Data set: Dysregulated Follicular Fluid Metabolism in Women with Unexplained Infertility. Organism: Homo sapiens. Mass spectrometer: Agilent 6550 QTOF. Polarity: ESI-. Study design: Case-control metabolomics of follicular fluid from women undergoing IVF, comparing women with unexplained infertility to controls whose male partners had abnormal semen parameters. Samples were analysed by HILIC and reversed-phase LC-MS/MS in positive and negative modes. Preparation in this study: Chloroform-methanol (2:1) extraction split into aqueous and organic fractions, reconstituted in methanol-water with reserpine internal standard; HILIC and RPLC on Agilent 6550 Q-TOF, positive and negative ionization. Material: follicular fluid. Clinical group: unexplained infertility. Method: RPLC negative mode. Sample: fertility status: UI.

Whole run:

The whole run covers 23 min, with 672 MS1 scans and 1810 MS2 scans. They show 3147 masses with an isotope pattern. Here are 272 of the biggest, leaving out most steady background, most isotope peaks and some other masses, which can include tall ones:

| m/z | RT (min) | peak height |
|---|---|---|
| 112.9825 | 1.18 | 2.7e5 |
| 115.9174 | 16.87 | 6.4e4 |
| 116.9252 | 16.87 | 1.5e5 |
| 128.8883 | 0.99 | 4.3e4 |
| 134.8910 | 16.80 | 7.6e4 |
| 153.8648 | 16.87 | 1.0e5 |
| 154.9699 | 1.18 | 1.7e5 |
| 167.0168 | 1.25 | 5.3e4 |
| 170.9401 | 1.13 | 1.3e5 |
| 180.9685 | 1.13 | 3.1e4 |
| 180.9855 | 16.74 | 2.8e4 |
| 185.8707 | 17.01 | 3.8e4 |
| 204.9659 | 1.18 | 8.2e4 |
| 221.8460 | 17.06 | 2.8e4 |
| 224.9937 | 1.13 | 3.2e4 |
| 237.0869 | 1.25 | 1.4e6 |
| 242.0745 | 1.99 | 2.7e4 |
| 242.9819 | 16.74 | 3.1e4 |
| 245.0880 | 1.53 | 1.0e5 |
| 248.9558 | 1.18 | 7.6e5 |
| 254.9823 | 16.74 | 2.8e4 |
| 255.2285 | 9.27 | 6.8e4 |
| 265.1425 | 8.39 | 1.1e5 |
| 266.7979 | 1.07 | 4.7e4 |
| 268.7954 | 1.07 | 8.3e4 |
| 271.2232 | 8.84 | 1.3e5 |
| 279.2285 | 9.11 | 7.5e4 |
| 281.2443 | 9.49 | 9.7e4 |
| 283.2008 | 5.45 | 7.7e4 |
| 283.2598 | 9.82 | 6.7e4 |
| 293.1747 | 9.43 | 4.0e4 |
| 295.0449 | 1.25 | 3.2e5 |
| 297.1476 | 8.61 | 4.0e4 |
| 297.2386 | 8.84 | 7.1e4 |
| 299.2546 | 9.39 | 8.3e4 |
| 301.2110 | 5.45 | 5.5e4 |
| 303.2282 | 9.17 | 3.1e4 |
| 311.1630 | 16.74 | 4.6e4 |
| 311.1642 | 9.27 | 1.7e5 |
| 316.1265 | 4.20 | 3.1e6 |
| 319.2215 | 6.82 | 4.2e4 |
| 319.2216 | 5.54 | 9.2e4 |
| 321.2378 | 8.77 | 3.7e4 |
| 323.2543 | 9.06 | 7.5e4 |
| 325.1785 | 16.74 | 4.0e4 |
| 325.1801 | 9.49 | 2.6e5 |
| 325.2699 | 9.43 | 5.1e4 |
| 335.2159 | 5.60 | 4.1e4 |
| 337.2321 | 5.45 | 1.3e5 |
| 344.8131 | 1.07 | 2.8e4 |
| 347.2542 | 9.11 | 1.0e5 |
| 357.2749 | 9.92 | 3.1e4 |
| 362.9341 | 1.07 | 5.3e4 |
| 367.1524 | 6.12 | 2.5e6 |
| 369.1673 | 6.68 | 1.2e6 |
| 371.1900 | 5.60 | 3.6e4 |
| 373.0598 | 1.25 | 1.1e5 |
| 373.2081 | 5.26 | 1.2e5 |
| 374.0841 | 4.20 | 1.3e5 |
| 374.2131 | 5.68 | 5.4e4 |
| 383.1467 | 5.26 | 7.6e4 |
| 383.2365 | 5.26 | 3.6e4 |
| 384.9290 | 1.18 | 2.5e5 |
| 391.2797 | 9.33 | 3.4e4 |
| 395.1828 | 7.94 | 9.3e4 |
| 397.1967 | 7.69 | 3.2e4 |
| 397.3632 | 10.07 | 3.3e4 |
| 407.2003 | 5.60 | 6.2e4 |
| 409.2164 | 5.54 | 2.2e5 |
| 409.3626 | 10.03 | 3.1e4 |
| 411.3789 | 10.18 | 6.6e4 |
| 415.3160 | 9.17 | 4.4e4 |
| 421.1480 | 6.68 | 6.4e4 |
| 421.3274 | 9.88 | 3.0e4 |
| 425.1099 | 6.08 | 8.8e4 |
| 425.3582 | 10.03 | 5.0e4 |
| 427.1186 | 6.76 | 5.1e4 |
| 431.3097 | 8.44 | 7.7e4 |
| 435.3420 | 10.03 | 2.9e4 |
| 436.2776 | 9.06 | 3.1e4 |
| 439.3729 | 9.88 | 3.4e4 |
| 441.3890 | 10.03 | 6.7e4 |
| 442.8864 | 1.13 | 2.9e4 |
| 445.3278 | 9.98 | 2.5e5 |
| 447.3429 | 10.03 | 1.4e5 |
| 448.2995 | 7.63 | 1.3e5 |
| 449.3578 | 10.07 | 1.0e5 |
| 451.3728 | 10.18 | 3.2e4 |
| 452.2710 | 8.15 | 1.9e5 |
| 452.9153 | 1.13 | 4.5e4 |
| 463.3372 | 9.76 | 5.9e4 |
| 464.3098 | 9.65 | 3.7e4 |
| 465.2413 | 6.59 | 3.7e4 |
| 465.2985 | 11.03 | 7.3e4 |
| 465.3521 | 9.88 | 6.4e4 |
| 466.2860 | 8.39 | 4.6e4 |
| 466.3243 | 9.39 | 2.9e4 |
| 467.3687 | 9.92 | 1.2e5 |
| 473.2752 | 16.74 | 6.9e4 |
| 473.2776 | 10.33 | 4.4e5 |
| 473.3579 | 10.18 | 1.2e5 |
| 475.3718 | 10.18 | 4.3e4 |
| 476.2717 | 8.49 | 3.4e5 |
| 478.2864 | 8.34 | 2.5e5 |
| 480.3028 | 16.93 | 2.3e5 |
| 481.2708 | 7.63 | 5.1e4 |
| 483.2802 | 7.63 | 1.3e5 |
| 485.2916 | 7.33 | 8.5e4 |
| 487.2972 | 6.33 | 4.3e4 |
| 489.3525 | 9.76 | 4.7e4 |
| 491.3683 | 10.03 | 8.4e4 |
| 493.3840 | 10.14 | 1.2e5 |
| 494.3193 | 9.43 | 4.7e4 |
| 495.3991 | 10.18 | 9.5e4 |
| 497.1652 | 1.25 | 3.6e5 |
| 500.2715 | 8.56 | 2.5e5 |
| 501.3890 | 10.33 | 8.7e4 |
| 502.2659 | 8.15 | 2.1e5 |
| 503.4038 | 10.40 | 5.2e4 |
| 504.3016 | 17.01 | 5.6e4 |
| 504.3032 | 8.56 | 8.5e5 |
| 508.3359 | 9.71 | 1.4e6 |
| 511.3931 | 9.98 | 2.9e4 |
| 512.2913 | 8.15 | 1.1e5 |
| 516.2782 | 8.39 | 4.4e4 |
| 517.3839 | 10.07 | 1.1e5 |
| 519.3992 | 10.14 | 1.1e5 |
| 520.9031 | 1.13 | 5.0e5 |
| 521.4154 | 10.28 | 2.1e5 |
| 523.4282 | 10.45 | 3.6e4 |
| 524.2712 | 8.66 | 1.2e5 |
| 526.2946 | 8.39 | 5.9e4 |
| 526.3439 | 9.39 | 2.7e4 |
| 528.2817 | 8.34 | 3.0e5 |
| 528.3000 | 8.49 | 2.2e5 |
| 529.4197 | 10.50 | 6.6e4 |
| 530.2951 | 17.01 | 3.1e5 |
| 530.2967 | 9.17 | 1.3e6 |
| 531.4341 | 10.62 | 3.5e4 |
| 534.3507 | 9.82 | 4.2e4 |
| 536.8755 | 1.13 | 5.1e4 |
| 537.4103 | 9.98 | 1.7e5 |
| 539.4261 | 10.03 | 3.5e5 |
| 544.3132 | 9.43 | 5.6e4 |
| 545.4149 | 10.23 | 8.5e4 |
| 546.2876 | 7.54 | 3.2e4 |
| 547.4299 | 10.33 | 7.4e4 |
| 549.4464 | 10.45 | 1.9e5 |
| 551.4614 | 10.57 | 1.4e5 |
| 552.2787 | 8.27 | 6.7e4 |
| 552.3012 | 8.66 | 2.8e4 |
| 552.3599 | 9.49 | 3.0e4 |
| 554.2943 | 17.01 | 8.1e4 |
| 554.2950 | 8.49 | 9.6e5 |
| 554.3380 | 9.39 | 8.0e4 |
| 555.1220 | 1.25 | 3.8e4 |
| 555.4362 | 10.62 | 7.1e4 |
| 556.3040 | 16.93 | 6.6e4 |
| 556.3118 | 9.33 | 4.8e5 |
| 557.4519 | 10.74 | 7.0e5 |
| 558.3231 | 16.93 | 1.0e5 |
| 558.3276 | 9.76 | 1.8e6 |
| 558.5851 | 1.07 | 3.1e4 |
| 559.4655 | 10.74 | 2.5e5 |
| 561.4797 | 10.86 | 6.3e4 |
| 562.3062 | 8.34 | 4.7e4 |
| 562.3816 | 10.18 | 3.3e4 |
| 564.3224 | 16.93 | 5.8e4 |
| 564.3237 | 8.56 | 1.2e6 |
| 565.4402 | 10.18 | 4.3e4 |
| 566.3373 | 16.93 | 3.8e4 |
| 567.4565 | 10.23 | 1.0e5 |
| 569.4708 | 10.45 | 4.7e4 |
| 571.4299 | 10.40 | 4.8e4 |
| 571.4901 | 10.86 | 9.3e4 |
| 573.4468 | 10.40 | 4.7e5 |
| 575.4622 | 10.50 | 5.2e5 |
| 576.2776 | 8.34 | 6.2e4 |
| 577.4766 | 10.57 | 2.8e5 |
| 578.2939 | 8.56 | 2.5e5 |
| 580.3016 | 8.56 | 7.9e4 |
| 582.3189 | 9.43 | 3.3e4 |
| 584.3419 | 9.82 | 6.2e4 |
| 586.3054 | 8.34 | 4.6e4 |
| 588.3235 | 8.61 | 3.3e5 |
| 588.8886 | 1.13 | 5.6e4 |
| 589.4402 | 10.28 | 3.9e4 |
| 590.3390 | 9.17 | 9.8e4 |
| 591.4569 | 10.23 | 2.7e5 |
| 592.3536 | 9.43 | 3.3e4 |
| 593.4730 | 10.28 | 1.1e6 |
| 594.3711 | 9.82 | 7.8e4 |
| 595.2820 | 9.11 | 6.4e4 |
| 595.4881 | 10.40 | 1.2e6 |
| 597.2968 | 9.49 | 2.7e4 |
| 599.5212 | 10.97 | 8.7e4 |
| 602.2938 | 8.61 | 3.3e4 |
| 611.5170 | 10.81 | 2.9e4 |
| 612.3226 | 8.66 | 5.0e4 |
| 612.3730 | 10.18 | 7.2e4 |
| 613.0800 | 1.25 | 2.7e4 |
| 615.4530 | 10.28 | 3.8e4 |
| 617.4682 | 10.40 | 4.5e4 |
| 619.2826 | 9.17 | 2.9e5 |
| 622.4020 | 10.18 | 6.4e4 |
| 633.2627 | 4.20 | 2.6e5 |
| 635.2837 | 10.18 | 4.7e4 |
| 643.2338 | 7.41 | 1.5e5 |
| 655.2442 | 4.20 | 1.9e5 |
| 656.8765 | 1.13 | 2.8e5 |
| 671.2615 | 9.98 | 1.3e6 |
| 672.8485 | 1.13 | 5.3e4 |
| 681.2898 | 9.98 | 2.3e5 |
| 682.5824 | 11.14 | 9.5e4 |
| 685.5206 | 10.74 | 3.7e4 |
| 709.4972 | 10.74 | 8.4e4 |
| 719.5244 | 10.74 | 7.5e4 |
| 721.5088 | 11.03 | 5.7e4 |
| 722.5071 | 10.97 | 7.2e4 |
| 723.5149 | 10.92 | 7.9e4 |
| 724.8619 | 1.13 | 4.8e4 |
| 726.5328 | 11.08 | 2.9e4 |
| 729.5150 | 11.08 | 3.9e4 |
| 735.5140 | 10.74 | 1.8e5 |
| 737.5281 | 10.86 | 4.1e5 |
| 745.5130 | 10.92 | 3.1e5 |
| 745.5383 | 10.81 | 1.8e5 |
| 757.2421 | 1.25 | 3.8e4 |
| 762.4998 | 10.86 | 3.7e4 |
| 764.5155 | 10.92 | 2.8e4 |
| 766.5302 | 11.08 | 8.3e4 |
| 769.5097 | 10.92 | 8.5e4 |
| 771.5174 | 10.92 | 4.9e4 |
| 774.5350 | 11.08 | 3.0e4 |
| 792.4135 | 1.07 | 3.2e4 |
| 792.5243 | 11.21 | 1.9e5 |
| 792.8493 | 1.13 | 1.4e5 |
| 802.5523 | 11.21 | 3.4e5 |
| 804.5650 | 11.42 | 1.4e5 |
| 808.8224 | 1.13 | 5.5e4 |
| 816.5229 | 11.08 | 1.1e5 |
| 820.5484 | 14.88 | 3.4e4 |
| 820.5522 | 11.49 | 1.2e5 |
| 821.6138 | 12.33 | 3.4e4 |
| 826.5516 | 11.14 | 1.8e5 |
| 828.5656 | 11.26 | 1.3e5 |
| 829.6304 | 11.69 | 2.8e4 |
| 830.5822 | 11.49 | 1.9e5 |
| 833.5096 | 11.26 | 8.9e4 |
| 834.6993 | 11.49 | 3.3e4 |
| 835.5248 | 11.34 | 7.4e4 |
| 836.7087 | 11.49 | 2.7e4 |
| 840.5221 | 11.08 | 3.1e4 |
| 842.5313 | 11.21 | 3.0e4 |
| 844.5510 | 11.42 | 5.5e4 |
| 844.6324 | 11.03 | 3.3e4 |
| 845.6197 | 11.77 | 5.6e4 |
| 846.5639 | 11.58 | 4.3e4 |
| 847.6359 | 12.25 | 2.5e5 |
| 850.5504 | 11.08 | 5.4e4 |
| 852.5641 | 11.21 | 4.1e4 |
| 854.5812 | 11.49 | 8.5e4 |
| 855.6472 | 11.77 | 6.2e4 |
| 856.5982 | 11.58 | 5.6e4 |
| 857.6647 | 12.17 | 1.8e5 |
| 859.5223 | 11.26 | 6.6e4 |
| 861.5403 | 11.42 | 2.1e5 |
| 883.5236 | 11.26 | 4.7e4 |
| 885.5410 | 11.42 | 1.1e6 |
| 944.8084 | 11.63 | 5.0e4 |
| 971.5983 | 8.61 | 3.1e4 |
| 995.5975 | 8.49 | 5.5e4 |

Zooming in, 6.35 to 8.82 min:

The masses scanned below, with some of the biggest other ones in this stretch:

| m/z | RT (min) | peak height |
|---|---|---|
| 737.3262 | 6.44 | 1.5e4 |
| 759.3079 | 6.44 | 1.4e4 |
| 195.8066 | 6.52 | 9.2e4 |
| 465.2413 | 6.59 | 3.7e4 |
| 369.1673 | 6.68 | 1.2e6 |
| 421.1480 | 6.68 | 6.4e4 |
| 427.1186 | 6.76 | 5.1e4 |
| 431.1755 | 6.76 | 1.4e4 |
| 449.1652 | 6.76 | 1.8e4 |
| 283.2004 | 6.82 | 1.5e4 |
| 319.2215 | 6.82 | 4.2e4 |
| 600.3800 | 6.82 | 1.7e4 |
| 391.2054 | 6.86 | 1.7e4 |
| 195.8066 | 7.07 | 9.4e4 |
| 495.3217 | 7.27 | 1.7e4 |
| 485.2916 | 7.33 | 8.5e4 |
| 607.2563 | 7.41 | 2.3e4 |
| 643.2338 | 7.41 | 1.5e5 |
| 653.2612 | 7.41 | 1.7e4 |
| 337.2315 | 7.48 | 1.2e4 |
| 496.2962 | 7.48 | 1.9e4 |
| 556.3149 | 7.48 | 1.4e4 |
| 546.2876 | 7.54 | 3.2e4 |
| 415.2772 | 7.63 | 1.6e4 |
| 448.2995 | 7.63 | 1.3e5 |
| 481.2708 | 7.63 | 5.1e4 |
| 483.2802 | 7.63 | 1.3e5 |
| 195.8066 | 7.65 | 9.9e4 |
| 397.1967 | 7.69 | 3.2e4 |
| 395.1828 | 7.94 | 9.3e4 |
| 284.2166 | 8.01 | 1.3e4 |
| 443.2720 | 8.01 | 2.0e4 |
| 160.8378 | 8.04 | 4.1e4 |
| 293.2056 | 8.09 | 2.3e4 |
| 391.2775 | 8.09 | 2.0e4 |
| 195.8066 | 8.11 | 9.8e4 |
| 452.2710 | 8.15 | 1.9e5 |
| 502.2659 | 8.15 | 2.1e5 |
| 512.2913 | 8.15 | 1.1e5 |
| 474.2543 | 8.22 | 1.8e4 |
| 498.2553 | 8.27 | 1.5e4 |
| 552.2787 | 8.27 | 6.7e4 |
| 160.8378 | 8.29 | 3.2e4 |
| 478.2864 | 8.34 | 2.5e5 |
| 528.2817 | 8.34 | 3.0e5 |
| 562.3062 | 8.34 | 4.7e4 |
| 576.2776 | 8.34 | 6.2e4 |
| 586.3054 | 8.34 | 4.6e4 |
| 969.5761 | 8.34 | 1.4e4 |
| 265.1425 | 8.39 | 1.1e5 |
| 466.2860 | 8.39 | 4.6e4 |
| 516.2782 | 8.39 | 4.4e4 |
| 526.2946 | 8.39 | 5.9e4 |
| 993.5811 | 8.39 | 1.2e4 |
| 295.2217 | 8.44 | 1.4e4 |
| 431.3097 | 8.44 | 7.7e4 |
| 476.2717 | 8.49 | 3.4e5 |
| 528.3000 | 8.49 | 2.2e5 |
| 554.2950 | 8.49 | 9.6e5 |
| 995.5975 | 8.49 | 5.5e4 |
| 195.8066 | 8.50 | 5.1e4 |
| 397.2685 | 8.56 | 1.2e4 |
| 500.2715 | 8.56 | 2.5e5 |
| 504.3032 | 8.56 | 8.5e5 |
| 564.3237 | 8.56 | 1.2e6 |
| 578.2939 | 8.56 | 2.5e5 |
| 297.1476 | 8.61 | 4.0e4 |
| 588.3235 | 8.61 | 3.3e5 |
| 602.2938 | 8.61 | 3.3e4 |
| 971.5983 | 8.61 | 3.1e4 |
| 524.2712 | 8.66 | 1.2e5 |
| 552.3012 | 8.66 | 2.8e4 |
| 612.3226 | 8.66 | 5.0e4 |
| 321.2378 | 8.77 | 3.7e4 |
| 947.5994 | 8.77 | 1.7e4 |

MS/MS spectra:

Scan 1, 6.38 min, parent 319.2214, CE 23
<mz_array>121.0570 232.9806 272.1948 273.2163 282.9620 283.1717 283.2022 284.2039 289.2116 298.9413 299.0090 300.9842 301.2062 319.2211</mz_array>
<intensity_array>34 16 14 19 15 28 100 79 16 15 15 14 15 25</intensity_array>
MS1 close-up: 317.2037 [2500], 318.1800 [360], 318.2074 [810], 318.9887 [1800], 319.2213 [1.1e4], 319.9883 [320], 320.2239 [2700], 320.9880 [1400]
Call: Mass differences fit CH2O to 289.2116, CH2O2 to 273.2163.

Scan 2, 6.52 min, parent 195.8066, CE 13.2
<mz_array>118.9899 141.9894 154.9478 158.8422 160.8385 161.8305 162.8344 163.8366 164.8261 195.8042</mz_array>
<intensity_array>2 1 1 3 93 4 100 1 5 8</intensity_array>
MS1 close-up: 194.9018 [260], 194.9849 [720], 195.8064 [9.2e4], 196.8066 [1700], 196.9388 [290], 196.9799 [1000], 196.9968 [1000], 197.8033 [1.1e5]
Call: Likely inorganic or metal-containing ion. Confidence 0.80.

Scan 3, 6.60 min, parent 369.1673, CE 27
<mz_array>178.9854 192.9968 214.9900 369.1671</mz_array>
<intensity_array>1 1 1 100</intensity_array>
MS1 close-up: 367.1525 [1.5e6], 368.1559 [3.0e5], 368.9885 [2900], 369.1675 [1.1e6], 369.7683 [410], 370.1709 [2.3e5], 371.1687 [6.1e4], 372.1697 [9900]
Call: Best ion formula, uncertain: C22H25O5-. A better scan would help confirm this.

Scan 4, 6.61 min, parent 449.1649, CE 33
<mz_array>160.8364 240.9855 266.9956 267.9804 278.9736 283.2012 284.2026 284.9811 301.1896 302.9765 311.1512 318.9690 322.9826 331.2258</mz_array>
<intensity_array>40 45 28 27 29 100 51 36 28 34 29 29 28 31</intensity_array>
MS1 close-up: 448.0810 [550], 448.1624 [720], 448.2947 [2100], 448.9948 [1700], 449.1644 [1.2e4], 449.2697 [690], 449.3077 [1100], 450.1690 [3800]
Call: Unknown.

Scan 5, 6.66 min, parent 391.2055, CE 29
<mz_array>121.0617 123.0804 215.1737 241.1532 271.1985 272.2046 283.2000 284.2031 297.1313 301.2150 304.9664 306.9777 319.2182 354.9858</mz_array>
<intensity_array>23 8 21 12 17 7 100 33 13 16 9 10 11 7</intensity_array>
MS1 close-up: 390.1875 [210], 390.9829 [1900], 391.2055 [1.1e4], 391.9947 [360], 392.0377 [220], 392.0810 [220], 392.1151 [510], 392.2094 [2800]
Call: Best ion formula, uncertain: C17H31N2O8-. This ion alone may not settle the call. Confidence 0.66.
Assigned peaks:
- 121.0617 = C3H9N2O3-
- 123.0804 = C8H11O-
- 215.1737 = C11H23N2O2-
- 241.1532 = C12H21N2O3-
- 283.2000 = C15H27N2O3-
- 297.1313 = C15H21O6-

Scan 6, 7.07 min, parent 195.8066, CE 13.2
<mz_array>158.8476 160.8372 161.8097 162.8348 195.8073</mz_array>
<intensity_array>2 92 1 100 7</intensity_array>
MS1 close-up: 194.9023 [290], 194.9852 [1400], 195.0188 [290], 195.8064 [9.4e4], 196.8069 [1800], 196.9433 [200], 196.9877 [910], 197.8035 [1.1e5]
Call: Likely inorganic or metal-containing ion. Confidence 0.80.

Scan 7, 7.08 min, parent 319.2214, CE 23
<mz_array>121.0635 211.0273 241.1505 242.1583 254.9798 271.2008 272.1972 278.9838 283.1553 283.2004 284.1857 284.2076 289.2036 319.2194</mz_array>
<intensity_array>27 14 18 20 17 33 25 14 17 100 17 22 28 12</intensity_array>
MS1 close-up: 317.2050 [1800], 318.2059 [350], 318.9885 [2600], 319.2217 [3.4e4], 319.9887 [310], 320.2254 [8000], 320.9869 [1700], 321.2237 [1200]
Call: Mass differences fit 2 H2O to 283.2004. Formula candidates: C15H31N2O5- 0.14.

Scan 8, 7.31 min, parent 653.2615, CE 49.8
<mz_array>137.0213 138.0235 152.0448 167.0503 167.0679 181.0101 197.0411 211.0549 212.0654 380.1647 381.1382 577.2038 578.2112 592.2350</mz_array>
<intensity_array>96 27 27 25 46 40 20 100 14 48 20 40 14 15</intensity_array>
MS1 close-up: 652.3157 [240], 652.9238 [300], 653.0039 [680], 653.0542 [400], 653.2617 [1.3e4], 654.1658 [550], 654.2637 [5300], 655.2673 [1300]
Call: Formula only (level 4): ion C36H40F3N2O4S-; adduct uncertain.
Assigned peaks:
- 137.0213 = C5H4F3O-
- 167.0679 = C7H10F3O-
- 577.2038 = C33H33F2NO4S-•
- 578.2112 = C33H34F2NO4S-
- 592.2350 = C34H35F3N2O2S-•

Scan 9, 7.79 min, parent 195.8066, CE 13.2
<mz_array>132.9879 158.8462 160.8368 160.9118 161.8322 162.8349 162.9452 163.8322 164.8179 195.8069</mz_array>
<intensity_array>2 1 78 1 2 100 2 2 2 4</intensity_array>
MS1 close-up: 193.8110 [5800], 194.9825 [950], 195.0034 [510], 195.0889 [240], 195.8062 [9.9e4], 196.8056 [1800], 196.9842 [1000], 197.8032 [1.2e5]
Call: Likely inorganic or metal-containing ion. Confidence 0.80.

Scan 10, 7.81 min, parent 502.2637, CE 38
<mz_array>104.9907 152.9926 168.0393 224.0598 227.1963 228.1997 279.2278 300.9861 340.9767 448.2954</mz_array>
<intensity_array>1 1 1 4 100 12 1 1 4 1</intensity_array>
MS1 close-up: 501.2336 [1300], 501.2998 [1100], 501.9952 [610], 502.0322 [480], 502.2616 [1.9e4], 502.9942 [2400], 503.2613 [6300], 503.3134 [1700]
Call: Best ion formula, uncertain: C22H46ClNO7P-. A better scan would help confirm this. Much of the strong signal is not assigned to this ion.

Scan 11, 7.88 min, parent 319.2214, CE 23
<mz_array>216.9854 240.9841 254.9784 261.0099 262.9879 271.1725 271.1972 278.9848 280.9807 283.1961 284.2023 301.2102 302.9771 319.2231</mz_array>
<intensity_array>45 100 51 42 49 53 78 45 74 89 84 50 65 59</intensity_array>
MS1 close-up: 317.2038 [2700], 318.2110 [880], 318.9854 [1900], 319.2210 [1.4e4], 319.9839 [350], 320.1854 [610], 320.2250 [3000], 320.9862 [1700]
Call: Mass differences fit H2O to 301.2102.

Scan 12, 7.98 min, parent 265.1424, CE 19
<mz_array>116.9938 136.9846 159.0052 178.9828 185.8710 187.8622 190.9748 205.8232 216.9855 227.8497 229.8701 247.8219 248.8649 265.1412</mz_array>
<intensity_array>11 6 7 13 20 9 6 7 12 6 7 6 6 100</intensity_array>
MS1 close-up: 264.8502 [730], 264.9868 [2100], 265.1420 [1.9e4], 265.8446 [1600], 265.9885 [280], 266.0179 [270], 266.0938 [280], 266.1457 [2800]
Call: Best ion formula, uncertain: C15H21O4-.

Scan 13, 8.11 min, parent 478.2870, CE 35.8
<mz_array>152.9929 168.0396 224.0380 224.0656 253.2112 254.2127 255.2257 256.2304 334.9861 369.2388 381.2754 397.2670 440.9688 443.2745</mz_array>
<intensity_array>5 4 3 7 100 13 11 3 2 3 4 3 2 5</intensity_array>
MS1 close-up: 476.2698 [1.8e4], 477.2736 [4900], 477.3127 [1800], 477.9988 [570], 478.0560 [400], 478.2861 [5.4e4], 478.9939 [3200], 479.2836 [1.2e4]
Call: Ion C23H45NO7P-, likely [M-H]- of C23H46NO7P; structure open.

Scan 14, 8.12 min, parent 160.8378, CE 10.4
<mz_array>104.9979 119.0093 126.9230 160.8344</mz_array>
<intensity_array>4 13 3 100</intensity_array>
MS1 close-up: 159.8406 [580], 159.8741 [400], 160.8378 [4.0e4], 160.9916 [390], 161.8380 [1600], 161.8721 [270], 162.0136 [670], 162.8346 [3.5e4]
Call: Likely inorganic or metal-containing ion. A better scan would help confirm this. Confidence 0.76.

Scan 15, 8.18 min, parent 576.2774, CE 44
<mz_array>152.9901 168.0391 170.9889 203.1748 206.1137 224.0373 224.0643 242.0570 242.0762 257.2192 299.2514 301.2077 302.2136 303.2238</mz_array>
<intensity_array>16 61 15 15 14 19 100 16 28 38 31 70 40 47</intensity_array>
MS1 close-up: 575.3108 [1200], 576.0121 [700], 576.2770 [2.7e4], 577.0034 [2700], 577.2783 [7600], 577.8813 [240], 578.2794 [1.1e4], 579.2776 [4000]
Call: Best ion formula, uncertain: C26H49ClNNaO7P-. This ion alone may not settle the call. Confidence 0.80.
Assigned peaks:
- 206.1137 = C10H17NNaO2-
- 224.0643 = C5H16NNaO5P-

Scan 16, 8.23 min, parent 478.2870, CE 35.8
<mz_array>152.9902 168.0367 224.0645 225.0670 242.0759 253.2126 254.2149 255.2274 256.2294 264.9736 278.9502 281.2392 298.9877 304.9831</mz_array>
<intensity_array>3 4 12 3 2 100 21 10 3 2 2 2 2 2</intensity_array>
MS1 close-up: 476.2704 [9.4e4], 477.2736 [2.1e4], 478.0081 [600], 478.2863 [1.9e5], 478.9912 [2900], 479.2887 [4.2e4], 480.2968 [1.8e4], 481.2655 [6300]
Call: Ion C23H45NO7P-, likely [M-H]- of C23H46NO7P; structure open. Much of the strong signal is not assigned to this ion.

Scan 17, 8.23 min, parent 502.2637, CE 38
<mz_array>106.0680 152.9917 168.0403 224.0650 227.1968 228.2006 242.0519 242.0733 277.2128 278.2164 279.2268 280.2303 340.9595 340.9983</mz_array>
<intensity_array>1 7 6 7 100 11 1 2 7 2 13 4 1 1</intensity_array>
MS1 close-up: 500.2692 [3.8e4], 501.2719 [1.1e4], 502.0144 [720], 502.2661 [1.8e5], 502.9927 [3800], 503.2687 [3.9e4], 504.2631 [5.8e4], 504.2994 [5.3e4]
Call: Best ion formula, uncertain: C22H46ClNO7P-. A better scan would help confirm this. Much of the strong signal is not assigned to this ion.

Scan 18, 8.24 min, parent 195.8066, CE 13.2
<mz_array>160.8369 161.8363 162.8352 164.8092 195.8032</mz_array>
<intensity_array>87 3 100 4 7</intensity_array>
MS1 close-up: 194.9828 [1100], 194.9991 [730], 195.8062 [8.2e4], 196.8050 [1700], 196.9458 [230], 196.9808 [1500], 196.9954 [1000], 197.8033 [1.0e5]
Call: Likely inorganic or metal-containing ion. Confidence 0.80.

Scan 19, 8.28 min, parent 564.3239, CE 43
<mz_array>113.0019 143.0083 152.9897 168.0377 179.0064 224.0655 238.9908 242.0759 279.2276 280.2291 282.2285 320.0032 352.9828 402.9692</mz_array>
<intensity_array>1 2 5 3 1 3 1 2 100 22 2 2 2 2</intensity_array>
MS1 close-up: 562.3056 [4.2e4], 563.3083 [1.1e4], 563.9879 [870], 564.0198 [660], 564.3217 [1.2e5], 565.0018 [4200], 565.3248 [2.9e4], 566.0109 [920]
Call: Best ion formula, uncertain: C27H51NO9P-. Much of the strong signal is not assigned to this ion.

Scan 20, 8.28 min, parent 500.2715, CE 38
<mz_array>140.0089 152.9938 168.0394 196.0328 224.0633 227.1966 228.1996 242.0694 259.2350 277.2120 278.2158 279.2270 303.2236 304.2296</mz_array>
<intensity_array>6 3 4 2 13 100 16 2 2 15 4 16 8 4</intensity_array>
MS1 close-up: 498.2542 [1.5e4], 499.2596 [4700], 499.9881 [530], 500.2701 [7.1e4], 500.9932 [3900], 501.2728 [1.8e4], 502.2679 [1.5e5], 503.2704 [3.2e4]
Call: Best ion formula, uncertain: C23H44NNaO7P-. This ion alone may not settle the call. Much of the strong signal is not assigned to this ion.

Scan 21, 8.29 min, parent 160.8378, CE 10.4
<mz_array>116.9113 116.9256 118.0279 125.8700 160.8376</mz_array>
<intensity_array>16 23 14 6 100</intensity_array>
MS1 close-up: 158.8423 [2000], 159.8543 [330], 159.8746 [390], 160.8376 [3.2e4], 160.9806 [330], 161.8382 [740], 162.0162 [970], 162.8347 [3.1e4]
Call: Likely inorganic or metal-containing ion. Confidence 0.80.

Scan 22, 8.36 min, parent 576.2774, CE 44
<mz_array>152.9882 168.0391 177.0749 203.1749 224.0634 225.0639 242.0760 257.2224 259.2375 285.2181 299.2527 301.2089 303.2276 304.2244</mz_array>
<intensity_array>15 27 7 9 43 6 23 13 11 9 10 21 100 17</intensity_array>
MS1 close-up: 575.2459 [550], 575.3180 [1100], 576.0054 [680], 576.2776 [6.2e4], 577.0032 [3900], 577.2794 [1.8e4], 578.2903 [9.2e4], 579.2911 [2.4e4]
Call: Best ion formula, uncertain: C26H49ClNNaO7P-. This ion alone may not settle the call. Confidence 0.82.
Assigned peaks:
- 285.2181 = C18H30NaO-
- 303.2276 = C18H32NaO2-

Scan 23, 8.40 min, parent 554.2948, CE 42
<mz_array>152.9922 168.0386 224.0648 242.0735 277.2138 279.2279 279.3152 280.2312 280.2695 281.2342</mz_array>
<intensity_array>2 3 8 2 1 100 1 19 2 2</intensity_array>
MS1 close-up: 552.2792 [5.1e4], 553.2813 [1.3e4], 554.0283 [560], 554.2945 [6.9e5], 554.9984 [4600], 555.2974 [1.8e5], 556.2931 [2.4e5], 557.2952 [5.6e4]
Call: Best ion formula, uncertain: C26H50ClNO7P-. A better scan would help confirm this. Much of the strong signal is not assigned to this ion.

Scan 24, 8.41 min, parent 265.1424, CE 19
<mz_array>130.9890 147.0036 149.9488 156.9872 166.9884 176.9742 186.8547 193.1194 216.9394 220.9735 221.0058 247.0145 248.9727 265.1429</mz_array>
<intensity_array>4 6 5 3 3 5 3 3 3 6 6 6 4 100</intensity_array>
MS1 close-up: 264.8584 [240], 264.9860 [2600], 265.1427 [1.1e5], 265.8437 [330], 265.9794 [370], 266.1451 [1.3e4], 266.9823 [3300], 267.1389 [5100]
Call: Best ion formula, uncertain: C15H21O4-.

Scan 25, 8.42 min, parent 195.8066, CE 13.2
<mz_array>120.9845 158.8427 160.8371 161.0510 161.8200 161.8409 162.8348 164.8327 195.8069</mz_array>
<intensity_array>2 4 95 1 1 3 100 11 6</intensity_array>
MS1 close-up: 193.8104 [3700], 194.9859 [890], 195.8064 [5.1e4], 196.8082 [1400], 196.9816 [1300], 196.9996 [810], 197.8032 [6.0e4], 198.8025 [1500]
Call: Likely inorganic or metal-containing ion. Confidence 0.80.

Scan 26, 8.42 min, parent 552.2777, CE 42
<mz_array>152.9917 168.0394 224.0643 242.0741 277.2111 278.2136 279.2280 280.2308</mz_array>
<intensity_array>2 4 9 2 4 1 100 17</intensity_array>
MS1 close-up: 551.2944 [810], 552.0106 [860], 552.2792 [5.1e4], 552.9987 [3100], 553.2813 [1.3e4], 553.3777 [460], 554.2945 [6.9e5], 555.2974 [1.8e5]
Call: No confident match or formula.

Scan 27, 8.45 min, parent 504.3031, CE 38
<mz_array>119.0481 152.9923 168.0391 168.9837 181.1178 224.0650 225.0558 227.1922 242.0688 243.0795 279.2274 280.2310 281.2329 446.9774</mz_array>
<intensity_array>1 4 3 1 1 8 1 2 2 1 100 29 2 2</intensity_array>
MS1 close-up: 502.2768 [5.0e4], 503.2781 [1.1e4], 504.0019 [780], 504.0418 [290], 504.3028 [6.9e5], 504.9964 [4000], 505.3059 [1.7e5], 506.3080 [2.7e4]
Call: The ion is C25H47NO7P-. A better scan would help confirm this.

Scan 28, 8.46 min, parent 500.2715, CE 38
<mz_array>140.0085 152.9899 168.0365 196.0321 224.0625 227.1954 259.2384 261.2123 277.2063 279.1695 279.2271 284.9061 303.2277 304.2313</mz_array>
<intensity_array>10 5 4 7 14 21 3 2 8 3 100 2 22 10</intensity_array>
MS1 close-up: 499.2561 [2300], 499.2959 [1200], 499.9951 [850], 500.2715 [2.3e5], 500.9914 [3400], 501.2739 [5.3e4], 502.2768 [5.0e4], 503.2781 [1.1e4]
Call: Tentatively the lipid LPE 18:1 (C23H46NO7P, [M+Na-2H]-). This ion alone may not settle the call. Confidence 0.62.
Assigned peaks:
- 279.2271 = C16H32NaO2-
- 303.2277 = C18H32NaO2-

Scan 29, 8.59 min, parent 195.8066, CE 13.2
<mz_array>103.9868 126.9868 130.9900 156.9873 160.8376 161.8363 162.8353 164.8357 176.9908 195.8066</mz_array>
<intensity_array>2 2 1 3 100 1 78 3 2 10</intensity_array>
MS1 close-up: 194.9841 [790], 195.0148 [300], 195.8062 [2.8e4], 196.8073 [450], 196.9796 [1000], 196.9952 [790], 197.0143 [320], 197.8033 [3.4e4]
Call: Likely inorganic or metal-containing ion. Confidence 0.80.

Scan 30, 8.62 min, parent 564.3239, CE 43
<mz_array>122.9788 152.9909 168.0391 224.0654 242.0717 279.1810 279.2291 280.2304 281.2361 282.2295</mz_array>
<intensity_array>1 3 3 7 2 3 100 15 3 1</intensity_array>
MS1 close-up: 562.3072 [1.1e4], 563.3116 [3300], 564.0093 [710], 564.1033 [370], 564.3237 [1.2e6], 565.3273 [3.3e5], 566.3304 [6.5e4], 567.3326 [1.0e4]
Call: Tentatively the lipid LPC 18:2 (C26H50NO7P, [M+HCOO]-). Confidence 0.54.
Assigned peaks:
- 279.2291 = C18H31O2-

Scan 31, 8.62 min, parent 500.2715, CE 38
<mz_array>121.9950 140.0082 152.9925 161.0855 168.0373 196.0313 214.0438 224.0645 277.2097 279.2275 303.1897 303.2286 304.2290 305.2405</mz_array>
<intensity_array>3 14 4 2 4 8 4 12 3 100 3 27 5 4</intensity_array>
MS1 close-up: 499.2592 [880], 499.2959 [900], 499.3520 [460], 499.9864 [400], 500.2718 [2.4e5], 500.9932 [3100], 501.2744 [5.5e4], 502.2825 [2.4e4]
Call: Tentatively the lipid LPE 18:1 (C23H46NO7P, [M+Na-2H]-). This ion alone may not settle the call. Confidence 0.58.
Assigned peaks:
- 152.9925 = CH7NaO5P-
- 224.0645 = C5H16NNaO5P-
- 279.2275 = C16H32NaO2-

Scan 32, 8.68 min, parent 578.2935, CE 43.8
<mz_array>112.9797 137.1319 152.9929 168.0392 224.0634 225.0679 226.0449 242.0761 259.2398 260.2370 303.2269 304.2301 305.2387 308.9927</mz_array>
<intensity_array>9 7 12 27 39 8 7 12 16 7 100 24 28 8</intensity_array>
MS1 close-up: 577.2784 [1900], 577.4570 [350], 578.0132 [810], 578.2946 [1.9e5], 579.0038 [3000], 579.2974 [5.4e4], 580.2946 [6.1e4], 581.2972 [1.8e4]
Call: No confident match or formula.

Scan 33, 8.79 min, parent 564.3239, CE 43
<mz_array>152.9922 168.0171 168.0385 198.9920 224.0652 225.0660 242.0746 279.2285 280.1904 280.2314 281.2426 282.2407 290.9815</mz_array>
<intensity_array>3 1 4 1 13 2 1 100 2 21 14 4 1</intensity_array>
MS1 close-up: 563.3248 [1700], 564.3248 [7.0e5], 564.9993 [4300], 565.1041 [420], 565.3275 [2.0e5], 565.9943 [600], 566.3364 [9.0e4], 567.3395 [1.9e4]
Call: Best ion formula, uncertain: C27H51NO9P-. Much of the strong signal is not assigned to this ion.

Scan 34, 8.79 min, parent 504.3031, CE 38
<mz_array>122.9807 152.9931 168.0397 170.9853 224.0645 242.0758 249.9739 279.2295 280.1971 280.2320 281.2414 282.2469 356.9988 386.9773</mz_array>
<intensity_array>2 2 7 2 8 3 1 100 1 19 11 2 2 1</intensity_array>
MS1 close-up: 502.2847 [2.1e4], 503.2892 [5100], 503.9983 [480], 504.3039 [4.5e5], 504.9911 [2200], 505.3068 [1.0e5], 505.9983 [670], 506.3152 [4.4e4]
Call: Ion C25H47NO7P-, likely [M-H]- of C25H48NO7P; structure open. Confidence 0.86. Likely class: Glycerophospholipids. A better scan would help confirm this.
Assigned peaks:
- 279.2295 = C18H31O2-
Ranked candidates for C25H48NO7P [M-H]-:
- CCCCCC=CCC=CCCCCCCCC(=O)OCC(O)COP(=O)(O)OCCN(C)C (in silico) (0.11)
- CCCCCC=CCC=CCCCCCCCC(=O)OC(CO)COP(=O)(O)OCCN(C)C (0.11)
- not listed (0.78)

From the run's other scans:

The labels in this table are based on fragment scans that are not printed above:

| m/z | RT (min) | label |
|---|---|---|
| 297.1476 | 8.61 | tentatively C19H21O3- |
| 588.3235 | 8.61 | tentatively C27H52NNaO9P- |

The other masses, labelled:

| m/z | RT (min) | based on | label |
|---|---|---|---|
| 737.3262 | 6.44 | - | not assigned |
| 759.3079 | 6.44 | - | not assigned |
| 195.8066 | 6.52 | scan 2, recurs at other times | probably an inorganic or metal-containing ion (perhaps background, or a peak's tail) |
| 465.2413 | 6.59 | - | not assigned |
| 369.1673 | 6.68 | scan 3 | tentatively C22H25O5- |
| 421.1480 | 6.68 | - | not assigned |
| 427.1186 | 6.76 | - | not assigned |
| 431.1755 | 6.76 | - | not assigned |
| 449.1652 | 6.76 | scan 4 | not assigned |
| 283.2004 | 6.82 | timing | probably an in-source fragment of the molecule that gives 391.2054 (tentatively C17H31N2O8-) |
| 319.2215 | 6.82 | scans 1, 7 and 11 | not assigned |
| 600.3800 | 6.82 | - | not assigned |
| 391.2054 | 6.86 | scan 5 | tentatively C17H31N2O8- |
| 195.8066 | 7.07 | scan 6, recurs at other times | probably an inorganic or metal-containing ion (perhaps background, or a peak's tail) |
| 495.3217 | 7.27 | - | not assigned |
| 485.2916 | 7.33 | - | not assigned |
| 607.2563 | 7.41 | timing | probably [M-H]- of the molecule that gives 653.2612 (C35H39F3N2O2S) |
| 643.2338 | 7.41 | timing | probably [M+Cl]- of the molecule that gives 653.2612 (C35H39F3N2O2S) |
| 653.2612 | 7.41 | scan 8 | C36H40F3N2O4S-, which with 607.2563 and 643.2338 fits [M+HCOO]- of C35H39F3N2O2S |
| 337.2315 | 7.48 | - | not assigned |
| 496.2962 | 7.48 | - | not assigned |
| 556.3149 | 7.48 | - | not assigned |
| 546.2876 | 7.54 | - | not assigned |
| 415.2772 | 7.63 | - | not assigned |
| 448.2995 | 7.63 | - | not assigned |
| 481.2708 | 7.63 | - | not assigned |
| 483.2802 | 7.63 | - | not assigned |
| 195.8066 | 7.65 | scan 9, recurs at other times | probably an inorganic or metal-containing ion (perhaps background, or a peak's tail) |
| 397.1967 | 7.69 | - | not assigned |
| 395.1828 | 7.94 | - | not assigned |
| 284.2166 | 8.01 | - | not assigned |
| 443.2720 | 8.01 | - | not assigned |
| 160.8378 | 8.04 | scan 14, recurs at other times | probably an inorganic or metal-containing ion (perhaps background, or a peak's tail) |
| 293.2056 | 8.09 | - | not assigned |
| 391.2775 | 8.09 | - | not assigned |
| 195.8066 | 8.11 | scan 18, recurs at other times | probably an inorganic or metal-containing ion (perhaps background, or a peak's tail) |
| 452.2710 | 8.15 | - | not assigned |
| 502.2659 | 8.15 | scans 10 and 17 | tentatively C22H46ClNO7P- (the spectrum may be mixed) |
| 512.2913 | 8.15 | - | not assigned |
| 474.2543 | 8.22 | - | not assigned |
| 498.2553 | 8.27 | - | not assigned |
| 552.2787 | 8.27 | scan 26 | not assigned |
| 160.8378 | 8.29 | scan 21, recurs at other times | probably an inorganic or metal-containing ion (perhaps background, or a peak's tail) |
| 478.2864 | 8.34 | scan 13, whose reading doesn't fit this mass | not assigned |
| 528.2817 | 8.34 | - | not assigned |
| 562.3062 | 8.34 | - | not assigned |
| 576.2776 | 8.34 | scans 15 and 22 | tentatively C26H49ClNNaO7P- |
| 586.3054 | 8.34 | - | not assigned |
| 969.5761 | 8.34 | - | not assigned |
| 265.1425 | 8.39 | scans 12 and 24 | tentatively C15H21O4- |
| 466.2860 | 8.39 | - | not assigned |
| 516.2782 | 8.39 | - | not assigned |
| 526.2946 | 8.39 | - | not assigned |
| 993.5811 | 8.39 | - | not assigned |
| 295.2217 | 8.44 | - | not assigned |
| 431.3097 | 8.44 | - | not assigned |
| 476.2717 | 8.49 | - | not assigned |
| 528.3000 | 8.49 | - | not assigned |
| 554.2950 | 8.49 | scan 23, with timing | probably [M+Cl]- of the molecule that gives 564.3237 (tentatively LPC 18:2) |
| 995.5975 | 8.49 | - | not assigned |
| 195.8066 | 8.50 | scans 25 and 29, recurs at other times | probably an inorganic or metal-containing ion (perhaps background, or a peak's tail) |
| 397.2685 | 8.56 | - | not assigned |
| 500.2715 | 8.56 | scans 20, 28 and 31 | tentatively LPE 18:1, C23H46NO7P [M+Na-2H]- |
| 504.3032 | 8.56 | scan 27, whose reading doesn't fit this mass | not assigned |
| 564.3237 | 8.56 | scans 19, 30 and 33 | tentatively LPC 18:2, C26H50NO7P [M+HCOO]- |
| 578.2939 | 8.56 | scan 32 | not assigned |
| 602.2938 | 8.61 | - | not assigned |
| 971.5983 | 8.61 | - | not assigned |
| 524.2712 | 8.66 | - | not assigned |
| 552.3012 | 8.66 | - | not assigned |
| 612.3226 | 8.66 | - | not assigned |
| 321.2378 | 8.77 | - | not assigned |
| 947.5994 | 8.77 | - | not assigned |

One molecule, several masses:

- At 7.41 min, 3 masses probably come from one molecule, C35H39F3N2O2S: 653.2612 [M+HCOO]-, 607.2563 [M-H]- and 643.2338 [M+Cl]-.
- At 8.56 min, 2 masses probably come from one molecule, tentatively LPC 18:2 (C26H50NO7P): 564.3237 [M+HCOO]- and 554.2950 [M+Cl]-.